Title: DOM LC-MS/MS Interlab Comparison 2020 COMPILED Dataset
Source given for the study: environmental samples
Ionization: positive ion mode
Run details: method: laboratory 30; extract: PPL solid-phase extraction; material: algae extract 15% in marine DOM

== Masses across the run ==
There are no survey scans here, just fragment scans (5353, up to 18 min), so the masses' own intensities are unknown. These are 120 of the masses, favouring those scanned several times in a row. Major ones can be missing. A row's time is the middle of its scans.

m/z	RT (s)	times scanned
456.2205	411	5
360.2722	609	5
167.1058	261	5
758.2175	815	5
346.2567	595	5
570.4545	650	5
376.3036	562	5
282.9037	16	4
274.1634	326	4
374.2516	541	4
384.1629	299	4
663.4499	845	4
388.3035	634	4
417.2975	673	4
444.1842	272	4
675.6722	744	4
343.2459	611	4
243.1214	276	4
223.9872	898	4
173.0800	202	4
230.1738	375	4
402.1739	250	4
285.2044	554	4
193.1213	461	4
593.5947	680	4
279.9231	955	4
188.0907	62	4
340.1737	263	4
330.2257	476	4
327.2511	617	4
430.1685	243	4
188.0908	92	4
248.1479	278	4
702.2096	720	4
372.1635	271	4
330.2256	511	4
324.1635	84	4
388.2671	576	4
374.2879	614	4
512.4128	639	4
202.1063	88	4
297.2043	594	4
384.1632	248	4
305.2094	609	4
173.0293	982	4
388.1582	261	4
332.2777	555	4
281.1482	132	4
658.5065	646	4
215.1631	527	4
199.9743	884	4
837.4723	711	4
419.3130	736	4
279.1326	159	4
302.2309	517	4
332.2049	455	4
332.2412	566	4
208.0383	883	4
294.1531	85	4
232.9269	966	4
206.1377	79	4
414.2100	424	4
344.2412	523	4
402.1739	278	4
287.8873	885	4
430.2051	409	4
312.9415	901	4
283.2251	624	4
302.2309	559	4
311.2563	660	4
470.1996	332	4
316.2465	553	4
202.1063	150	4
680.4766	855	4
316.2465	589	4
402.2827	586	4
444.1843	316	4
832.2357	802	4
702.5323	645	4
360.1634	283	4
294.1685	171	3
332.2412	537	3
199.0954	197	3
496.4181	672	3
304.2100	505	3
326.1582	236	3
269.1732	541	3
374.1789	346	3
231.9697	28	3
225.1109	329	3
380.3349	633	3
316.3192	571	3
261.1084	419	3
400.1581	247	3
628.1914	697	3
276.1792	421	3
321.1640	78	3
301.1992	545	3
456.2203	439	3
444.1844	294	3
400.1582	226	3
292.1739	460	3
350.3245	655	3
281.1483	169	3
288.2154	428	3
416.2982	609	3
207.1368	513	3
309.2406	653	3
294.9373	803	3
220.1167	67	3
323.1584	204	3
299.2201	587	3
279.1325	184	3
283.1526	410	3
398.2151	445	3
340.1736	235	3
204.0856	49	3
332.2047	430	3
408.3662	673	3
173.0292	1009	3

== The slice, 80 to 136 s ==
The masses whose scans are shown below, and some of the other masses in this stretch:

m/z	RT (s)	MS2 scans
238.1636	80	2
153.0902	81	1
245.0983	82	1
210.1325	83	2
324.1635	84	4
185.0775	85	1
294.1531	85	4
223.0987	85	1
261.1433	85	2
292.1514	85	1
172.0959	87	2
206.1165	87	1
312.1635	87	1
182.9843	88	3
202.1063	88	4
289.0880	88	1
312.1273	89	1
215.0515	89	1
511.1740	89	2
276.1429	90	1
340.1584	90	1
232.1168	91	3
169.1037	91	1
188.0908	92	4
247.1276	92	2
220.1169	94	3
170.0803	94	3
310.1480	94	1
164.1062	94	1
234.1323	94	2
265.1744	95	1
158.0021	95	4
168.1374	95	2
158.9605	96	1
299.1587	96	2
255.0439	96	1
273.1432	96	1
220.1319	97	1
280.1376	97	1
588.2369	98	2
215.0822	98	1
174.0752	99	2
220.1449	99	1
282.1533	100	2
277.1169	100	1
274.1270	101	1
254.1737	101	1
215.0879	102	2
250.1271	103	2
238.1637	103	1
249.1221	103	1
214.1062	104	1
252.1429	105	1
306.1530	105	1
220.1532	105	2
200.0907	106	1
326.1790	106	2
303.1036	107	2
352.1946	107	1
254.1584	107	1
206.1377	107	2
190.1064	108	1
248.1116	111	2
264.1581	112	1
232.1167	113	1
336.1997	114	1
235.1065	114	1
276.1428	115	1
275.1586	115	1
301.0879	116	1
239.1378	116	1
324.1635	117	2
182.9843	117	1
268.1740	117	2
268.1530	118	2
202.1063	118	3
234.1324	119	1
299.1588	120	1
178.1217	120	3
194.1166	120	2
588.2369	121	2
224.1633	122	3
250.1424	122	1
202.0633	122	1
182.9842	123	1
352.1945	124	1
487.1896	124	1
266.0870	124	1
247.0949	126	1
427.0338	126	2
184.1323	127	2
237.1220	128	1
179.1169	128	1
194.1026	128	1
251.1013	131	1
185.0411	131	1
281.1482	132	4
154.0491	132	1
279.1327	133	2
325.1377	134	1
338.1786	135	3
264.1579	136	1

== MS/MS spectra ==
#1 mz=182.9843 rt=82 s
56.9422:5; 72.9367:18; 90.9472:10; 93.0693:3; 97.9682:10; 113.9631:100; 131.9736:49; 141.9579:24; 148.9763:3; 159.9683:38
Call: Likely inorganic or metal-containing ion. (p = 0.80)

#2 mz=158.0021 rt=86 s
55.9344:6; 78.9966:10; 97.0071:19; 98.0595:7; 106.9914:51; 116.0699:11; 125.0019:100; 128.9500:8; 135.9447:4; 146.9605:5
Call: No formula scored well. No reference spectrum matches.

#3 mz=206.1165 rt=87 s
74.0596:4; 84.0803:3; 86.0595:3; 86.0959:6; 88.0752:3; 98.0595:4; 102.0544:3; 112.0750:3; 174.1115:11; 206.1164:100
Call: Composition C12H16NO2+; not identified further. (p = 0.92).
Peak formulas, by exact mass:
- 206.1164 C12H16NO2+ precursor
- 112.0750 C6H10NO+
- 102.0544 C4H8NO2+
- 98.0595 C5H8NO+
- 88.0752 C4H10NO+
- 86.0959 C5H12N+
- 86.0595 C4H8NO+
- 84.0803 C5H10N+
- 74.0596 C3H8NO+

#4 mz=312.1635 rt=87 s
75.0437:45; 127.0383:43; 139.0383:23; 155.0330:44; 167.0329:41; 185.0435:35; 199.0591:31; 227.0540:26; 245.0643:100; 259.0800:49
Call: Ion formula probably C12H26NO8+. This ion alone may not settle the call. (p = 0.72).
Peak formulas, by exact mass:
- 199.0591 C9H11O5+
- 167.0329 C8H7O4+
- 155.0330 C7H7O4+
- 139.0383 C7H7O3+
- 127.0383 C6H7O3+
- 75.0437 C3H7O2+

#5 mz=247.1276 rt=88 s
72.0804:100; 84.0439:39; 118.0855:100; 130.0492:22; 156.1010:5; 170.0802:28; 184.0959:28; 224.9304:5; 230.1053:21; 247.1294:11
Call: [M+H]+ of C10H18N2O5; best candidate, uncertain: gamma-glutamylvaline, CC(C)C(NC(=O)CCC(N)C(=O)O)C(=O)O. (p = 0.70). Likely class: Carboxylic acids and derivatives.
Possible structures for C10H18N2O5 [M+H]+ (probability):
- gamma-glutamylvaline, CC(C)C(NC(=O)CCC(N)C(=O)O)C(=O)O (70%)
- 2-amino-5-[[(1S)-1-carboxybutyl]amino]-5-oxopentanoic acid, CCCC(NC(=O)CCC(N)C(=O)O)C(=O)O (4%)
- none of these (26%)
Peak formulas, by exact mass:
- 247.1294 C10H19N2O5+ precursor
- 184.0959 C9H14NO3+
- 170.0802 C8H12NO3+
- 156.1010 C8H14NO2+
- 130.0492 C5H8NO3+
- 118.0855 C5H12NO2+
- 84.0439 C4H6NO+
- 72.0804 C4H10N+

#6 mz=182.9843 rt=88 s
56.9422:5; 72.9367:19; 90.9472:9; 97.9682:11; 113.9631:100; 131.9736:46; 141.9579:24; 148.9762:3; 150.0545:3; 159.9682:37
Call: Likely inorganic or metal-containing ion. (p = 0.80)

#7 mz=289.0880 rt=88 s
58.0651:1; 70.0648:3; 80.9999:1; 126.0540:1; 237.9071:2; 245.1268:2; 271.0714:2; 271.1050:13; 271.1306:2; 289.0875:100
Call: By mass alone: 126.0540 C6H8NO2+, 70.0648 C4H8N+, 58.0651 C3H8N+. No formula scored well. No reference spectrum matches.

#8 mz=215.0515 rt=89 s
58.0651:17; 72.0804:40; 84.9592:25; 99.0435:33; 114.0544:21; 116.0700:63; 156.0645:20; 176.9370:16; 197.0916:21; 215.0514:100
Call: By mass alone: 99.0435 C5H7O2+. No formula scored well. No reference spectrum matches.

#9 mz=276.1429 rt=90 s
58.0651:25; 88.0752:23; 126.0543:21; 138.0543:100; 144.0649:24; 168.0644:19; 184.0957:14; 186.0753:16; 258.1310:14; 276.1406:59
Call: By mass alone: 144.0649 C6H10NO3+, 126.0543 C6H8NO2+, 88.0752 C4H10NO+, 58.0651 C3H8N+. No formula scored well. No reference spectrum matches.

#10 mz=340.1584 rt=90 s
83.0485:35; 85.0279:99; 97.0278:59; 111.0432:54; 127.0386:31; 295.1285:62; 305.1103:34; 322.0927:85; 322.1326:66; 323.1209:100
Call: By mass alone: 127.0386 C6H7O3+, 111.0432 C6H7O2+, 97.0278 C5H5O2+, 85.0279 C4H5O2+, 83.0485 C5H7O+. No formula scored well. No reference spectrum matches.

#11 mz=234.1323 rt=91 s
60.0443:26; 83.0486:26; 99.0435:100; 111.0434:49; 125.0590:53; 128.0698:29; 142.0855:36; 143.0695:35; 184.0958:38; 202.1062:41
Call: [M+H]+ of C10H19NO5; a weak lead is N-(4-hydroxy-2,5-dimethoxy-6-methyloxan-3-yl)acetamide, COC1OC(C)C(OC)C(O)C1NC(C)=O or something close to it. (p = 0.50). Likely class: Organooxygen compounds.
Peak formulas, by exact mass:
- 202.1062 C9H16NO4+
- 184.0958 C9H14NO3+
- 143.0695 C7H11O3+
- 142.0855 C7H12NO2+
- 128.0698 C6H10NO2+
- 125.0590 C7H9O2+
- 111.0434 C6H7O2+
- 99.0435 C5H7O2+
- 83.0486 C5H7O+
- 60.0443 C2H6NO+

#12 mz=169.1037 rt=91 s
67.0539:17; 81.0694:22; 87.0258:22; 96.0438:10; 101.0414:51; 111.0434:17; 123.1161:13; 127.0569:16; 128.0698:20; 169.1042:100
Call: Ion formula probably C10H17S+. This spectrum alone may not be enough to confirm it. (p = 0.84).
Peak formulas, by exact mass:
- 169.1042 C10H17S+ precursor
- 127.0569 C7H11S+
- 123.1161 C9H15+
- 101.0414 C5H9S+
- 87.0258 C4H7S+
- 81.0694 C6H9+
- 67.0539 C5H7+

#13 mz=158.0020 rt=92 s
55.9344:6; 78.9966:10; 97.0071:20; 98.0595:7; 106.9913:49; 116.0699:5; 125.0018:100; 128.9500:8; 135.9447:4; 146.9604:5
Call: No formula scored well. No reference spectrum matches.

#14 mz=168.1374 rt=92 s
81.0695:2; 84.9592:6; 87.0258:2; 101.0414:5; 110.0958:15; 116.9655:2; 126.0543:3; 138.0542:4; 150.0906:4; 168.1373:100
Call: Composition C10H18NO+; not identified further.

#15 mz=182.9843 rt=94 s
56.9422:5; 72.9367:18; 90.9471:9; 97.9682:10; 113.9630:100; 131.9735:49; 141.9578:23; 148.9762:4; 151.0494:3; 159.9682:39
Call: Likely inorganic or metal-containing ion. (p = 0.80)

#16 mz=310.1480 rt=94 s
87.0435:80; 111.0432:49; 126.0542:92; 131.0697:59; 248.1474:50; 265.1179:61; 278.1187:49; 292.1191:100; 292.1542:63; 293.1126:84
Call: Composition C12H24NO8+; not identified further. This ion alone may not settle the call. (p = 0.95).
Peak formulas, by exact mass:
- 248.1474 C11H22NO5+
- 131.0697 C6H11O3+
- 126.0542 C6H8NO2+
- 111.0432 C6H7O2+
- 87.0435 C4H7O2+

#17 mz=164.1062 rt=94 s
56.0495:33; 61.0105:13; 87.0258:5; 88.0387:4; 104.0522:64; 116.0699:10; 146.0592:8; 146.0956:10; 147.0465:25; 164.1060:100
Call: Likely formula C10H13NO ([M+H]+, ion C10H14NO+).

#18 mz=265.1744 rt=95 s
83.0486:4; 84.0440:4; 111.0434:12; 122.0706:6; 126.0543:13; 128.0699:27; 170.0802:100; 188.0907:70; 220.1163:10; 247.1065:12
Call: Likely formula C11H21NO5 ([M+NH4]+, ion C11H25N2O5+). (p = 0.83).
Peak formulas, by exact mass:
- 220.1163 C9H18NO5+
- 188.0907 C8H14NO4+
- 170.0802 C8H12NO3+
- 128.0699 C6H10NO2+
- 126.0543 C6H8NO2+
- 111.0434 C6H7O2+
- 83.0486 C5H7O+

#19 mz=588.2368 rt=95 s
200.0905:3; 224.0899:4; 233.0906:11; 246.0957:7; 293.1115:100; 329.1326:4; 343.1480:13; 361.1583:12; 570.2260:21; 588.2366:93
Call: Losses from the precursor: H2O to 570.2260. Formula candidates: C25H38N3O13+ 0.46. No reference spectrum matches.

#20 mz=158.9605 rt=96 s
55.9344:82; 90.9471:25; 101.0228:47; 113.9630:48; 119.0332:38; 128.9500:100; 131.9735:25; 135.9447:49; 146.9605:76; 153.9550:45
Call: Likely inorganic or metal-containing ion. (p = 0.80)

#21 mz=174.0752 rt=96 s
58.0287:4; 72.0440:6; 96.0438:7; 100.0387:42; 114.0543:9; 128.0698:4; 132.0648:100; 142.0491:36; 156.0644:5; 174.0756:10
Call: Likely formula C7H11NO4 ([M+H]+, ion C7H12NO4+). (p = 0.89).
Peak formulas, by exact mass:
- 174.0756 C7H12NO4+ precursor
- 156.0644 C7H10NO3+
- 142.0491 C6H8NO3+
- 132.0648 C5H10NO3+
- 114.0543 C5H8NO2+
- 100.0387 C4H6NO2+
- 96.0438 C5H6NO+
- 72.0440 C3H6NO+

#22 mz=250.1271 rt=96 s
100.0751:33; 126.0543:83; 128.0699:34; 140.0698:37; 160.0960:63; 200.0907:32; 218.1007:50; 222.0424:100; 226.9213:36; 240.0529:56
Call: Likely formula C10H19NO6 ([M+H]+, ion C10H20NO6+). (p = 0.83). Likely class: Organooxygen compounds.
Peak formulas, by exact mass:
- 218.1007 C9H16NO5+
- 200.0907 C9H14NO4+
- 160.0960 C7H14NO3+
- 140.0698 C7H10NO2+
- 128.0699 C6H10NO2+
- 126.0543 C6H8NO2+
- 100.0751 C5H10NO+

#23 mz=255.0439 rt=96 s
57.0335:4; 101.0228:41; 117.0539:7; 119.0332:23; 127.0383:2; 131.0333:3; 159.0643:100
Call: By mass alone: 101.0228 C4H5O3+. Formula candidates: C8H16O5PS+ 0.08. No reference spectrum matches.

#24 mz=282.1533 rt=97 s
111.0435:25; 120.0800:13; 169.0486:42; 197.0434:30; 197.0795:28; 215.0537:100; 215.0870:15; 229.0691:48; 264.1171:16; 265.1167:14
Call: Composition C11H24NO7+; not identified further. This ion alone may not settle the call.

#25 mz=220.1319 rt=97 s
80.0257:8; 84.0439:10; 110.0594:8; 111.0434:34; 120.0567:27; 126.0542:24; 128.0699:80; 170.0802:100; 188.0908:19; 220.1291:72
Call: By mass alone: 128.0699 C6H10NO2+, 126.0542 C6H8NO2+, 111.0434 C6H7O2+, 110.0594 C6H8NO+, 84.0439 C4H6NO+. No formula scored well. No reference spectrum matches.

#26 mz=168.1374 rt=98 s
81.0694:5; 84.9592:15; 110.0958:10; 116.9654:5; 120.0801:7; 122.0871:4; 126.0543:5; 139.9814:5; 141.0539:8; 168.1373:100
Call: Composition C10H18NO+; not identified further.

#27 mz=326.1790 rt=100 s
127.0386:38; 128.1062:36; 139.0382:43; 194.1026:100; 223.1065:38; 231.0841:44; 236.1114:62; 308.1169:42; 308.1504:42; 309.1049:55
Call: Ion formula probably C13H28NO8+. This spectrum alone may not be enough to confirm it. (p = 0.73).
Peak formulas, by exact mass:
- 236.1114 C9H18NO6+
- 231.0841 C10H15O6+
- 139.0382 C7H7O3+
- 127.0386 C6H7O3+

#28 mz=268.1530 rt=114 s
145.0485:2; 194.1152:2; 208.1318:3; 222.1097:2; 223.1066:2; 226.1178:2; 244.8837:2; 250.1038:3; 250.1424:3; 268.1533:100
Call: Ion formula probably C14H22NO4+. A better scan would help confirm this. (p = 0.88).
Peak formulas, by exact mass:
- 268.1533 C14H22NO4+ precursor
- 250.1424 C14H20NO3+
- 226.1178 C12H18O4+•
- 208.1318 C12H18NO2+
- 145.0485 C6H9O4+

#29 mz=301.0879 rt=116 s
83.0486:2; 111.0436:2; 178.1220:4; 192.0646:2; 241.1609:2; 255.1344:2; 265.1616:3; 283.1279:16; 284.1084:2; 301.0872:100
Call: Composition C11H18NaO8+; not identified further. This ion alone may not settle the call.

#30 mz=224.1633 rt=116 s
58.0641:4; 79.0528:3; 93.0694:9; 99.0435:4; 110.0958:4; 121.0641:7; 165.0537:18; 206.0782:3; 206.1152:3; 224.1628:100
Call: Ion formula probably C13H22NO2+. A better scan would help confirm this. (p = 0.86).
Peak formulas, by exact mass:
- 224.1628 C13H22NO2+ precursor
- 121.0641 C8H9O+
- 110.0958 C7H12N+
- 99.0435 C5H7O2+
- 93.0694 C7H9+
- 79.0528 C6H7+
- 58.0641 C3H8N+

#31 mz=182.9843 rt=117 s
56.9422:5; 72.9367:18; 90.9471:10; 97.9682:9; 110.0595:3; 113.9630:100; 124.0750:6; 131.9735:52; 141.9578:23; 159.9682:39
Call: Likely inorganic or metal-containing ion. (p = 0.80)

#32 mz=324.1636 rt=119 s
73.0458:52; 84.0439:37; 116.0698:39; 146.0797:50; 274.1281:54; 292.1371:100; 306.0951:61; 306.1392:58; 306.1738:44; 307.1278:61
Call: Likely formula C13H25NO8 ([M+H]+, ion C13H26NO8+). (p = 0.92). Likely class: Organooxygen compounds. A better scan would help confirm this.
Peak formulas, by exact mass:
- 292.1371 C12H22NO7+
- 146.0797 C6H12NO3+
- 116.0698 C5H10NO2+
- 84.0439 C4H6NO+

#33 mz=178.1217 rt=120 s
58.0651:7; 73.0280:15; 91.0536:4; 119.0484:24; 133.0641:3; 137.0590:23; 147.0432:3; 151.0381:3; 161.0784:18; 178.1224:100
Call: Ion formula probably C11H16NO+.

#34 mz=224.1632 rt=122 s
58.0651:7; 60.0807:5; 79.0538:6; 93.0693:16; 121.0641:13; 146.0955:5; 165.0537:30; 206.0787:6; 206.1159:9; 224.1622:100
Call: Ion formula probably C13H22NO2+. A better scan would help confirm this. (p = 0.86).
Peak formulas, by exact mass:
- 224.1622 C13H22NO2+ precursor
- 146.0955 C10H12N+
- 121.0641 C8H9O+
- 93.0693 C7H9+
- 79.0538 C6H7+
- 60.0807 C3H10N+
- 58.0651 C3H8N+

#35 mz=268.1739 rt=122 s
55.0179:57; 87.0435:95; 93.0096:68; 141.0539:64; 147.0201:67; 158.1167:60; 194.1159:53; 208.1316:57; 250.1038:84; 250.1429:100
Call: Ion formula probably C11H26NO6+. This spectrum alone may not be enough to confirm it.

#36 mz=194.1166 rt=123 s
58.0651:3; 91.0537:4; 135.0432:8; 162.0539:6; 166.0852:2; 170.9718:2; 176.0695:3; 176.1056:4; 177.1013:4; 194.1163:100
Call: Likely formula C11H15NO2 ([M+H]+, ion C11H16NO2+). (p = 0.81).
Peak formulas, by exact mass:
- 194.1163 C11H16NO2+ precursor
- 176.1056 C11H14NO+
- 166.0852 C9H12NO2+
- 135.0432 C8H7O2+
- 91.0537 C7H7+
- 58.0651 C3H8N+

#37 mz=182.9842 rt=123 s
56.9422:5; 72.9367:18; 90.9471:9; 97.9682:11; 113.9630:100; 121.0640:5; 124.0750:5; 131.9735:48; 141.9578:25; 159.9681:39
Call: Likely inorganic or metal-containing ion. (p = 0.80)

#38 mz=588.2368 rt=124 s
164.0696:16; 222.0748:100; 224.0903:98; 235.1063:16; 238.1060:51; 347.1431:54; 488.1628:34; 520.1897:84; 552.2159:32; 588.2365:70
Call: Losses from the precursor: 2 H2O to 552.2159. Formula candidates: C25H38N3O13+ 0.29. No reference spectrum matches.

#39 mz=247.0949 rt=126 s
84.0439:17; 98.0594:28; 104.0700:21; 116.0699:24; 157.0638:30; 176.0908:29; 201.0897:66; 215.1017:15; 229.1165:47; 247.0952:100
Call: Ion formula probably C14H15O4+.

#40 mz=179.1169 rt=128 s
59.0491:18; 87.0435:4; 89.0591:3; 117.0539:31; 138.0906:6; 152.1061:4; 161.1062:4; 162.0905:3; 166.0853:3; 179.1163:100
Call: Composition C10H15N2O+; not identified further.

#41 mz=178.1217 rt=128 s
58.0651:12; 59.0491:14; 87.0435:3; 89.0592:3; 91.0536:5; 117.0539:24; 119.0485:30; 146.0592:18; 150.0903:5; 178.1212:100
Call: Composition C11H16NO+; not identified further. (p = 0.96).
Possible structures for C11H16NO [M]+ (probability):
- trimethyl(phenacyl)azanium, C[N+](C)(C)CC(=O)c1ccccc1 (11%)
- none of these (89%)
Peak formulas, by exact mass:
- 178.1212 C11H16NO+ precursor
- 150.0903 C9H12NO+
- 119.0485 C8H7O+
- 91.0536 C7H7+
- 59.0491 C3H7O+
- 58.0651 C3H8N+

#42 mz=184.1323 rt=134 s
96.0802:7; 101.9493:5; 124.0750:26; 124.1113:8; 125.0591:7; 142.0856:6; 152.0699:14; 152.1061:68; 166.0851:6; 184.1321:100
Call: Likely formula C10H17NO2 ([M+H]+, ion C10H18NO2+). (p = 0.84).
Peak formulas, by exact mass:
- 184.1321 C10H18NO2+ precursor
- 152.1061 C9H14NO+
- 142.0856 C7H12NO2+
- 125.0591 C7H9O2+
- 124.1113 C8H14N+
- 124.0750 C7H10NO+
- 96.0802 C6H10N+

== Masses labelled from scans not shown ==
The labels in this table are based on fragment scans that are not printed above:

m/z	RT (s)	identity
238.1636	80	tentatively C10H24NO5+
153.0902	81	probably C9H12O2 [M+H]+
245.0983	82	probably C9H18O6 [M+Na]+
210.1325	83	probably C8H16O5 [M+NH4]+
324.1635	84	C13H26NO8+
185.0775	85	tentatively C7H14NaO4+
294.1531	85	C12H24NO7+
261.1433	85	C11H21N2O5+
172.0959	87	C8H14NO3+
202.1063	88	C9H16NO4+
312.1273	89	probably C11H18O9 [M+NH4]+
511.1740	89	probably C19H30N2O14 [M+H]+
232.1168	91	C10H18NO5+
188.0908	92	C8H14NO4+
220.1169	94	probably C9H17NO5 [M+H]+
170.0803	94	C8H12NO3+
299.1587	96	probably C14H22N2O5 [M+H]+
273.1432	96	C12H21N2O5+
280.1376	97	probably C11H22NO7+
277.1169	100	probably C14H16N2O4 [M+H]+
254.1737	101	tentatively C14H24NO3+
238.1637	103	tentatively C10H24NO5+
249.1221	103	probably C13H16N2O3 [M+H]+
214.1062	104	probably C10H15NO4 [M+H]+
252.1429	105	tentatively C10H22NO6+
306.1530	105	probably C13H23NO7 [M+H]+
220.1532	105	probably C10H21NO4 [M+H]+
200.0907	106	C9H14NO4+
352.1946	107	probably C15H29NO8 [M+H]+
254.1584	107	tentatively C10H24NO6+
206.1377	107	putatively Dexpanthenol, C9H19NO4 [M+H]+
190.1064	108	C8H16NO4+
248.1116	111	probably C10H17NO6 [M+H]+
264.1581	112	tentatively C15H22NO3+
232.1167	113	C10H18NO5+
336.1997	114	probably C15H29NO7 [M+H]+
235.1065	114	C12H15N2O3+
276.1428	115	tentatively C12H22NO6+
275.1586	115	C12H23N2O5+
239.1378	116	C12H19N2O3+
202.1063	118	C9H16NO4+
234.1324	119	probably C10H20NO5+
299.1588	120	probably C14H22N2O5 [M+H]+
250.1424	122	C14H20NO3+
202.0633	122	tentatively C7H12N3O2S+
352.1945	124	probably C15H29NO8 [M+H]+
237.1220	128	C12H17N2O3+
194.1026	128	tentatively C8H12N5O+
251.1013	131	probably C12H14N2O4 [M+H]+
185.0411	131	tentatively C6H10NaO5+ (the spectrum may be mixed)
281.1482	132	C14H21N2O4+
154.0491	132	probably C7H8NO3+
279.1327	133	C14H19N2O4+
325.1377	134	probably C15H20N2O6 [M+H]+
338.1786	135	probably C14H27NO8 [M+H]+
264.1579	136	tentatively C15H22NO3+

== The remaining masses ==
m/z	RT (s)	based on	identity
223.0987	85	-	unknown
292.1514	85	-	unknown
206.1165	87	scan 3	C12H16NO2+
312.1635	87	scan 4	tentatively C12H26NO8+
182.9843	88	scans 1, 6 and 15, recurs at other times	probably an inorganic or metal-containing ion (perhaps background, or a peak's tail)
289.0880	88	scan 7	unknown
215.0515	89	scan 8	unknown
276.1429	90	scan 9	unknown
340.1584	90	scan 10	unknown
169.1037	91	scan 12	tentatively C10H17S+
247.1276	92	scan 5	tentatively gamma-glutamylvaline, C10H18N2O5 [M+H]+
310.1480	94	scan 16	probably C12H24NO8+
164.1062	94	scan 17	probably C10H13NO [M+H]+
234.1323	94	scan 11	tentatively N-(4-hydroxy-2,5-dimethoxy-6-methyloxan-3-yl)acetamide or an isomer, C10H19NO5 [M+H]+
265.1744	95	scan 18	probably C11H21NO5 [M+NH4]+
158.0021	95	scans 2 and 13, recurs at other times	unknown (perhaps background, or a peak's tail)
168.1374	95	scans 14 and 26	probably C10H18NO+
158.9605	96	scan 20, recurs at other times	probably an inorganic or metal-containing ion (perhaps background, or a peak's tail)
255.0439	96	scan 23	unknown
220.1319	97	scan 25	unknown
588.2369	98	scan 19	unknown
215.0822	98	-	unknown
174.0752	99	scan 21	probably C7H11NO4 [M+H]+
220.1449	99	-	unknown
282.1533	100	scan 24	probably C11H24NO7+
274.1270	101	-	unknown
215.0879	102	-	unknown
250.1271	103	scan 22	probably C10H19NO6 [M+H]+
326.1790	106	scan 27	tentatively C13H28NO8+
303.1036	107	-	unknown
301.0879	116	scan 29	probably C11H18NaO8+
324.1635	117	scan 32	probably C13H25NO8 [M+H]+
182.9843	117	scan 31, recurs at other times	probably an inorganic or metal-containing ion (perhaps background, or a peak's tail)
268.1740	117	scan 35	tentatively C11H26NO6+
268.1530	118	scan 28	tentatively C14H22NO4+
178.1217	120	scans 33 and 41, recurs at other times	tentatively C11H16NO+ (perhaps background, or a peak's tail)
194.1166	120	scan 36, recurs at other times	probably C11H15NO2 [M+H]+ (perhaps background, or a peak's tail)
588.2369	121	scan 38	unknown
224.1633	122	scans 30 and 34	tentatively C13H22NO2+
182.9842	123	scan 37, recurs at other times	probably an inorganic or metal-containing ion (perhaps background, or a peak's tail)
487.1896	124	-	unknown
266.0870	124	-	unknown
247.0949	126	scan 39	tentatively C14H15O4+
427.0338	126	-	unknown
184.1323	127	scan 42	probably C10H17NO2 [M+H]+
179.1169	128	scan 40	probably C10H15N2O+